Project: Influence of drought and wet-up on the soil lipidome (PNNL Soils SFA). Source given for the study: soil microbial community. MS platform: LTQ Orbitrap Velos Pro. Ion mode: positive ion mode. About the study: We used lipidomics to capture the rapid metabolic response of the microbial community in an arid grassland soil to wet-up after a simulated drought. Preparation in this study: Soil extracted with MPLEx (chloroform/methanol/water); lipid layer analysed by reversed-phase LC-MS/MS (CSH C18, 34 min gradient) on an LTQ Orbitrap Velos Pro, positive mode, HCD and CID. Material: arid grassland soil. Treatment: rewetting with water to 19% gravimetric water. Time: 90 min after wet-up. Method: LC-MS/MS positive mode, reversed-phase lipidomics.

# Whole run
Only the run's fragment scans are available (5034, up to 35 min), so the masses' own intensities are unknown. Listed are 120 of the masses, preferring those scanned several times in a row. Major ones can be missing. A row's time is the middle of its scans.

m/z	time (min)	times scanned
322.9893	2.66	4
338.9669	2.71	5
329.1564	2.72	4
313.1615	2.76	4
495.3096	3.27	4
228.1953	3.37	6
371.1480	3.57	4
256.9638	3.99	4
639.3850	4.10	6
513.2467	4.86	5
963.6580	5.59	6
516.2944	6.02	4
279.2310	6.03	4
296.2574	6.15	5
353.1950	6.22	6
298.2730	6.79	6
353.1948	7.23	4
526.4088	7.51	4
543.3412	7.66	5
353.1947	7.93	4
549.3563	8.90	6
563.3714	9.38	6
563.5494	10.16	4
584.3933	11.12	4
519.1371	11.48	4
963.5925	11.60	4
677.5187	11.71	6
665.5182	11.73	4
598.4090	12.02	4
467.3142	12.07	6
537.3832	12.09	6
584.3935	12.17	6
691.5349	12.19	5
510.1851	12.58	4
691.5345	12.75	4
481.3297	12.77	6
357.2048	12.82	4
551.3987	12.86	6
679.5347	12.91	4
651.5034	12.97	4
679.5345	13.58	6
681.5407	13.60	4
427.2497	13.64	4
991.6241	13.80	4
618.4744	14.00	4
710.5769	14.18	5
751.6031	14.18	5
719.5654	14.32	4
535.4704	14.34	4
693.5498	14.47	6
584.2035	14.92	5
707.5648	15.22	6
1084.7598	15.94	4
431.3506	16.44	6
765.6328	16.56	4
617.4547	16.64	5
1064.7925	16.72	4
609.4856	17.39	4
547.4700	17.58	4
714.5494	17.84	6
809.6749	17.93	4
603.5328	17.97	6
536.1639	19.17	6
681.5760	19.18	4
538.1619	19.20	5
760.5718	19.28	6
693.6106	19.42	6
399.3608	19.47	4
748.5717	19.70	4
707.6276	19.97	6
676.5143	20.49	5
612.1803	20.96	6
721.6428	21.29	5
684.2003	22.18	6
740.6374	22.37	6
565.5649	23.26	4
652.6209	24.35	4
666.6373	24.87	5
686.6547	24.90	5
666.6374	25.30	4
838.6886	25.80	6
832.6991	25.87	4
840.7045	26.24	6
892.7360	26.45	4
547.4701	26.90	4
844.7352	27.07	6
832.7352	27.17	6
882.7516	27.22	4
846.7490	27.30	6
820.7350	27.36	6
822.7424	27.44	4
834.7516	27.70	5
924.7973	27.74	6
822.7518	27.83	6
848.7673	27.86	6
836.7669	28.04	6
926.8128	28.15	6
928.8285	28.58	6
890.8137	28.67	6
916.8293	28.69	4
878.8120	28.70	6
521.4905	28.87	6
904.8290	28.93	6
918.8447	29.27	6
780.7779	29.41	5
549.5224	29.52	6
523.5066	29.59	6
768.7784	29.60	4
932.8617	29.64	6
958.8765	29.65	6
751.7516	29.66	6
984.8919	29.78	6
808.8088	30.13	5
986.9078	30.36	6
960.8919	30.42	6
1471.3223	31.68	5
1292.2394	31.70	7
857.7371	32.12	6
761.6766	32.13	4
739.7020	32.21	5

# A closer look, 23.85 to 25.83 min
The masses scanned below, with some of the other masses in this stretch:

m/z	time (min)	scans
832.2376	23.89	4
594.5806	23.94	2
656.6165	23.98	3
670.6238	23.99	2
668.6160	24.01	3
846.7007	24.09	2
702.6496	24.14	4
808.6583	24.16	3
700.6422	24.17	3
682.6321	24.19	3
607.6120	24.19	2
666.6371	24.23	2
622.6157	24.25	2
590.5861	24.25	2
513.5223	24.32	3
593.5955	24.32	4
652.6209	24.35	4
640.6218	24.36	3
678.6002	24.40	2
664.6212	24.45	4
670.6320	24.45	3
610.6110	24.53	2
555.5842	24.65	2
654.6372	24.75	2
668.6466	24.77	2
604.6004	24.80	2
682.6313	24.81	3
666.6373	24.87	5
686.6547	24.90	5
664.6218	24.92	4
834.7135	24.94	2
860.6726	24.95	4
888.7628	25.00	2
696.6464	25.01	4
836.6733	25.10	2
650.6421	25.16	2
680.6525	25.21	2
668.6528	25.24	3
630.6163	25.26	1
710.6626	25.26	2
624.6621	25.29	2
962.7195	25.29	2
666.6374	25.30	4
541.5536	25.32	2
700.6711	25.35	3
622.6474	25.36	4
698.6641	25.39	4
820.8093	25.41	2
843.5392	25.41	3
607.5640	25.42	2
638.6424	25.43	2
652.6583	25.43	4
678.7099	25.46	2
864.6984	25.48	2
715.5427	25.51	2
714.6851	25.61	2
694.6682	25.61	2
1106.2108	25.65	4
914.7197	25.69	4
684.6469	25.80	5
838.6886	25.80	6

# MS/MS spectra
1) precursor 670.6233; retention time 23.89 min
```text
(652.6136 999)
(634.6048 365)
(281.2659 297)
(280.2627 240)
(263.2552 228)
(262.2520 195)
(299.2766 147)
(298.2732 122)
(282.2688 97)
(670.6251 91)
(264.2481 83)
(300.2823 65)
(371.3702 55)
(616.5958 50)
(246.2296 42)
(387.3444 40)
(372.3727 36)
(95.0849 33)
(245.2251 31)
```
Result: The ion is C41H82NO5+. What was isolated is the M+2 isotope of that ion.

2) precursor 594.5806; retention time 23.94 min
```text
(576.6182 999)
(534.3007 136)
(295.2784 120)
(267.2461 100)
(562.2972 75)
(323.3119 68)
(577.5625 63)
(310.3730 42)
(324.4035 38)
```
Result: Ion formula probably C38H76NO3+. A better scan would help confirm this.

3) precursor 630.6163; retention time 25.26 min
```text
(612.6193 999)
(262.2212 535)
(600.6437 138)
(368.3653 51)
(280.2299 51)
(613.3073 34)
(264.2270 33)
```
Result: Ion formula probably C42H80NO2+. A better scan would help confirm this. Much of the strong signal is not assigned to this ion.

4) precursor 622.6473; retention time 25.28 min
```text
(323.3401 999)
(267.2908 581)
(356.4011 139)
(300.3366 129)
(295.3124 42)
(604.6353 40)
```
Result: Ion formula probably C41H84NO2+. A better scan would help confirm this. Much of the strong signal is not assigned to this ion.

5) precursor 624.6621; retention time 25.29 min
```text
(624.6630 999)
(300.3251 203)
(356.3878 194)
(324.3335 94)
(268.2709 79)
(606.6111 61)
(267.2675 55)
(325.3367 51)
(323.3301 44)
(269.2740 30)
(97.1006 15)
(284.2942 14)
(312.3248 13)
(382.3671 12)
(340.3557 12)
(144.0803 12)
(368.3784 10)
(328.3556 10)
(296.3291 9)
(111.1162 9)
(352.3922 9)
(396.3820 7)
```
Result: Ion formula probably C41H86NO2+. A better scan would help confirm this.
Fragment ions:
  97.1006: C7H13+
  111.1162: C8H15+
  267.2675: C18H35O+
  284.2942: C18H38NO+
  296.3291: C20H42N+
  300.3251: C19H42NO+
  312.3248: C20H42NO+
  323.3301: C22H43O+
  328.3556: C21H46NO+
  340.3557: C22H46NO+
  352.3922: C24H50N+
  356.3878: C23H50NO+
  624.6630: C41H86NO2+ precursor

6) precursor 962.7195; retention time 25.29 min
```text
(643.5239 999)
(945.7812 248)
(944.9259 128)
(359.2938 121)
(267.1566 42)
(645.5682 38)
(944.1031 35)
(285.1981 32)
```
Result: Ion formula probably C63H96NO6+.
Fragment ions:
  359.2938: C24H39O2+
  643.5239: C48H67+

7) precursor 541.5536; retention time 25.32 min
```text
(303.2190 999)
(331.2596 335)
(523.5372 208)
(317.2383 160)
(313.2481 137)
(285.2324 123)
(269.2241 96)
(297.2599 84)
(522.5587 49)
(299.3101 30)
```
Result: Ion formula probably C35H73O3+. A better scan would help confirm this. Much of the strong signal is not assigned to this ion.

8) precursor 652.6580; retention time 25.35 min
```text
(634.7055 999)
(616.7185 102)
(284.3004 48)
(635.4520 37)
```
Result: Ion formula probably C42H86NO3+. Much of the strong signal is not assigned to this ion.

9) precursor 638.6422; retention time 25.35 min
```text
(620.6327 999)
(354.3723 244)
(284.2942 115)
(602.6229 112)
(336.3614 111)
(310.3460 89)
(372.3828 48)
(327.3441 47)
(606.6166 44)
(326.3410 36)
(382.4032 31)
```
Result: Likely the lipid Cer 41:0;O2 (C41H83NO3, [M+H]+).
Fragment ions:
  284.2942: C18H38NO+
  310.3460: C21H44N+
  336.3614: C23H46N+
  354.3723: C23H48NO+
  372.3828: C23H50NO2+
  602.6229: C41H80NO+
  606.6166: C40H80NO2+
  620.6327: C41H82NO2+

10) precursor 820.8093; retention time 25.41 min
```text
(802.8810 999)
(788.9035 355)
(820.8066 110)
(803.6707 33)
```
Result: The ion is C53H106NO4+. A better scan would help confirm this. Much of the strong signal is not assigned to this ion.

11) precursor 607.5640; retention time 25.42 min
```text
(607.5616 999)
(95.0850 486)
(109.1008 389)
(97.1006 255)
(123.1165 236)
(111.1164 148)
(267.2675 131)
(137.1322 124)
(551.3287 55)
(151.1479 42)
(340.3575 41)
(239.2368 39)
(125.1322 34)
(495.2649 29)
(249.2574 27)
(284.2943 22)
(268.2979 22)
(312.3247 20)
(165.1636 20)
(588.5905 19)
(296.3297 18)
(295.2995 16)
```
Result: The ion is C39H75O4+.
Fragment ions:
  95.0850: C7H11+
  97.1006: C7H13+
  109.1008: C8H13+
  111.1164: C8H15+
  123.1165: C9H15+
  125.1322: C9H17+
  137.1322: C10H17+
  151.1479: C11H19+
  165.1636: C12H21+
  239.2368: C16H31O+
  249.2574: C18H33+
  267.2675: C18H35O+
  607.5616: C39H75O4+ precursor

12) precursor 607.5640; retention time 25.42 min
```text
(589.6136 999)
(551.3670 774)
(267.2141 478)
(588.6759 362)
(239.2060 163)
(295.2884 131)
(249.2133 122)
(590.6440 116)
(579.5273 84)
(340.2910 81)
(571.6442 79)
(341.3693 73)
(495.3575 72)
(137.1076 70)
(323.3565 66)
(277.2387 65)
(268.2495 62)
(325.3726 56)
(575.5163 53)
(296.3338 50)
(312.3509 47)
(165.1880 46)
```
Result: The ion is C39H75O4+. A better scan would help confirm this.

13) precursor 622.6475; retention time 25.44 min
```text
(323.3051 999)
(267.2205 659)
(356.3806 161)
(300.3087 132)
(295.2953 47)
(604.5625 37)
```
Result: Ion formula probably C41H84NO2+. A better scan would help confirm this. Much of the strong signal is not assigned to this ion.

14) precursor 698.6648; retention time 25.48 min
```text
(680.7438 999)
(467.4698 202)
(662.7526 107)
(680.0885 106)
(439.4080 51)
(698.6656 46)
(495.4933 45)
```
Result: The ion is C43H88NO5+. A better scan would help confirm this. Much of the strong signal is not assigned to this ion.

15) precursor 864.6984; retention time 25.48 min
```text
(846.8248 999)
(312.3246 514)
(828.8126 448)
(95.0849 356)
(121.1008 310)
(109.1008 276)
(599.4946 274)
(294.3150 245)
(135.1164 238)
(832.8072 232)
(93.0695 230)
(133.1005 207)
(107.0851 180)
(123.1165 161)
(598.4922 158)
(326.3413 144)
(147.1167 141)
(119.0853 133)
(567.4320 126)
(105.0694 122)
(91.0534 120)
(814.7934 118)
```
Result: Ion formula probably C55H92NO6+. What was isolated is the M+2 isotope of that ion.

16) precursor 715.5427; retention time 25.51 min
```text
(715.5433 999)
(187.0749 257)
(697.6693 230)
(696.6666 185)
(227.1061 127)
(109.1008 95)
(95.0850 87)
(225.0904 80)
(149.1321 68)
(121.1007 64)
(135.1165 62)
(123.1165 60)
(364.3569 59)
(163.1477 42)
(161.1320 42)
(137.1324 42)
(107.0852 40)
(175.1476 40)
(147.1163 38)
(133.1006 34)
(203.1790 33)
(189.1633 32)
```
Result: Ion formula probably C51H71O2+.
Fragment ions:
  95.0850: C7H11+
  107.0852: C8H11+
  109.1008: C8H13+
  121.1007: C9H13+
  123.1165: C9H15+
  133.1006: C10H13+
  135.1165: C10H15+
  137.1324: C10H17+
  147.1163: C11H15+
  149.1321: C11H17+
  161.1320: C12H17+
  163.1477: C12H19+
  175.1476: C13H19+
  187.0749: C12H11O2+
  189.1633: C14H21+
  203.1790: C15H23+
  225.0904: C15H13O2+
  227.1061: C15H15O2+
  715.5433: C51H71O2+ precursor

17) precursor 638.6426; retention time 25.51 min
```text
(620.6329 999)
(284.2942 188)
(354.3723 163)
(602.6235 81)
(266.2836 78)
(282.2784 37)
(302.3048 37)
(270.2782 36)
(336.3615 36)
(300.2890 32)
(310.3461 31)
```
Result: Likely the lipid Cer 41:0;O2 (C41H83NO3, [M+H]+).
Fragment ions:
  266.2836: C18H36N+
  284.2942: C18H38NO+
  354.3723: C23H48NO+
  602.6235: C41H80NO+
  620.6329: C41H82NO2+

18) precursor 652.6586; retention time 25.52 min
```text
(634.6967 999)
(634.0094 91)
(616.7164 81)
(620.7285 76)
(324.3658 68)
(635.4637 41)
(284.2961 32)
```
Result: Ion formula probably C42H86NO3+.

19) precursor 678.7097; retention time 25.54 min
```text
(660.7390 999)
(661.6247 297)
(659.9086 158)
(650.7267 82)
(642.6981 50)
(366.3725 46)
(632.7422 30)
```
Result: Ion formula probably C45H92NO2+. A better scan would help confirm this.

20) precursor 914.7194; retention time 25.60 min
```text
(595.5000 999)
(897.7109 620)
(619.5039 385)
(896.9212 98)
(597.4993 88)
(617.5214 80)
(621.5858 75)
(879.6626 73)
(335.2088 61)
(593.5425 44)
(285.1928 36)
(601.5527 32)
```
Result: Ion formula probably C59H96NO6+.

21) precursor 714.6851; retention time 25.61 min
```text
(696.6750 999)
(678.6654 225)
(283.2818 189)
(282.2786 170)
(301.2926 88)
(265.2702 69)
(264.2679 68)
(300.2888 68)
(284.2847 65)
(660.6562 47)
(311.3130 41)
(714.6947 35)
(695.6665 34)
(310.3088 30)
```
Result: Ion formula probably C44H90NO5+. What was isolated is the M+2 isotope of that ion.

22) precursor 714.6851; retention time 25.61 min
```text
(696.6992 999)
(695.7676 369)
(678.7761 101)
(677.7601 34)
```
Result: Ion formula probably C44H90NO5+. What was isolated is the M+2 isotope of that ion.

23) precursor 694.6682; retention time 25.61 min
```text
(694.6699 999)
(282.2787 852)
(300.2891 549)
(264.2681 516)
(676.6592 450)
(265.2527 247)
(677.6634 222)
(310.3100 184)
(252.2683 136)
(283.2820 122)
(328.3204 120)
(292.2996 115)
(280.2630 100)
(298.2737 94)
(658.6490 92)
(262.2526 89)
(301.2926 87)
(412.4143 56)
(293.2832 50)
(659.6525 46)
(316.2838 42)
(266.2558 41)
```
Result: Likely the lipid Cer 44:1;O3 (C44H87NO4, [M+H]+).
Fragment ions:
  252.2683: C17H34N+
  262.2526: C18H32N+
  264.2681: C18H34N+
  265.2527: C18H33O+
  280.2630: C18H34NO+
  282.2787: C18H36NO+
  292.2996: C20H38N+
  293.2832: C20H37O+
  298.2737: C18H36NO2+
  300.2891: C18H38NO2+
  310.3100: C20H40NO+
  316.2838: C18H38NO3+
  328.3204: C20H42NO2+
  412.4143: C26H54NO2+
  658.6490: C44H84NO2+
  676.6592: C44H86NO3+
  694.6699: C44H88NO4+ precursor

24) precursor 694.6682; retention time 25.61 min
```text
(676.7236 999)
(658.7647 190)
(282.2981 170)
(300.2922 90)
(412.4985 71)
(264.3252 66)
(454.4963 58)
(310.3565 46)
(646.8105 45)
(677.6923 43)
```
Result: Reads as inorganic or metal-containing ion.

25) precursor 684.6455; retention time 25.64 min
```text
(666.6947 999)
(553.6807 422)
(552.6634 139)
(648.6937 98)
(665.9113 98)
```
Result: Reads as inorganic or metal-containing ion.

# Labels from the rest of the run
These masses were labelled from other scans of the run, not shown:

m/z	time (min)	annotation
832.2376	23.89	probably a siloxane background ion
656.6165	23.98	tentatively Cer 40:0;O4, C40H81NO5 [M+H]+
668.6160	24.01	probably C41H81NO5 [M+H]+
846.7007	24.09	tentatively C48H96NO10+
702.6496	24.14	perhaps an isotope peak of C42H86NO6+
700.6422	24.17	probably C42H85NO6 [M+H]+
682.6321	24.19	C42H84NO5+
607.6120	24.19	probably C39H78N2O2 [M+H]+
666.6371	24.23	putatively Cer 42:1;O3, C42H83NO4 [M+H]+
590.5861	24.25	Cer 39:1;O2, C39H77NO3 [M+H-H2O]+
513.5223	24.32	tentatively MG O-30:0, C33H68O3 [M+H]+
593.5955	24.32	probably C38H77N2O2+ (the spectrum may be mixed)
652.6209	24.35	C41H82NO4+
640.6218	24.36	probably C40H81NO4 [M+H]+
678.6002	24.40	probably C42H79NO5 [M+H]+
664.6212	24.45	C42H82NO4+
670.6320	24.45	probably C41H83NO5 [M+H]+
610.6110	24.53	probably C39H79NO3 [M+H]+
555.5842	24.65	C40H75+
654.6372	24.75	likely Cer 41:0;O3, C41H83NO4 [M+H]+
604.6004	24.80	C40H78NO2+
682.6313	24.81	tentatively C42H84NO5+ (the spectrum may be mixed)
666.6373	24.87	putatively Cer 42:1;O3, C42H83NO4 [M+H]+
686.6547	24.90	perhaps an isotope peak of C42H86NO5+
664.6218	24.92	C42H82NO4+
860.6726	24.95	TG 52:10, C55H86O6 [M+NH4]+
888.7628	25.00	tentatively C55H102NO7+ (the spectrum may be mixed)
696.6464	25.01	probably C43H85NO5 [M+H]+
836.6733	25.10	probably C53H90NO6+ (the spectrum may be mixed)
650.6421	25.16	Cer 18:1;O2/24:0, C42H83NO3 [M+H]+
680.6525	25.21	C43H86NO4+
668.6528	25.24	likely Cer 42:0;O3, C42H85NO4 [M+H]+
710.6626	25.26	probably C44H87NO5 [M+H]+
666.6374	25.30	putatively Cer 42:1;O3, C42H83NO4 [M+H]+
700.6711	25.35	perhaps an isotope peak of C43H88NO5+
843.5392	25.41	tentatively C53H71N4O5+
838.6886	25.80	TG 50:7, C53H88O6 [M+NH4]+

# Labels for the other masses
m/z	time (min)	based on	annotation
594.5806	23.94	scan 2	tentatively C38H76NO3+
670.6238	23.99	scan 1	perhaps an isotope peak of C41H82NO5+
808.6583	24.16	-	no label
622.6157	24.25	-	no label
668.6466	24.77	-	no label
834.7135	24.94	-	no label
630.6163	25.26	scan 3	tentatively C42H80NO2+ (the spectrum may be mixed)
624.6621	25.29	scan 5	tentatively C41H86NO2+
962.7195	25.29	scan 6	tentatively C63H96NO6+
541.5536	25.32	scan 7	tentatively C35H73O3+ (the spectrum may be mixed)
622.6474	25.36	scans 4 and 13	tentatively C41H84NO2+ (the spectrum may be mixed)
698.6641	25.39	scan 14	probably C43H88NO5+ (the spectrum may be mixed)
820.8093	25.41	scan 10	probably C53H106NO4+ (the spectrum may be mixed)
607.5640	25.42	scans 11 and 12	C39H75O4+
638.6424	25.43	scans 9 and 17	likely Cer 41:0;O2, C41H83NO3 [M+H]+
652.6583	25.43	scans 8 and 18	tentatively C42H86NO3+ (the spectrum may be mixed)
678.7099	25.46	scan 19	tentatively C45H92NO2+
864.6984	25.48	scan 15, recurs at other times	perhaps an isotope peak of C55H92NO6+ (perhaps background, or a peak's tail)
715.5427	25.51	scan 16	tentatively C51H71O2+
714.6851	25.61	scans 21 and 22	perhaps an isotope peak of C44H90NO5+
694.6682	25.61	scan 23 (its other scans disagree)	likely Cer 44:1;O3, C44H87NO4 [M+H]+
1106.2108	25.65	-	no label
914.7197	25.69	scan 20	tentatively C59H96NO6+
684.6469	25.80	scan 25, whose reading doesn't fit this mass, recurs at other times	no label (perhaps background, or a peak's tail)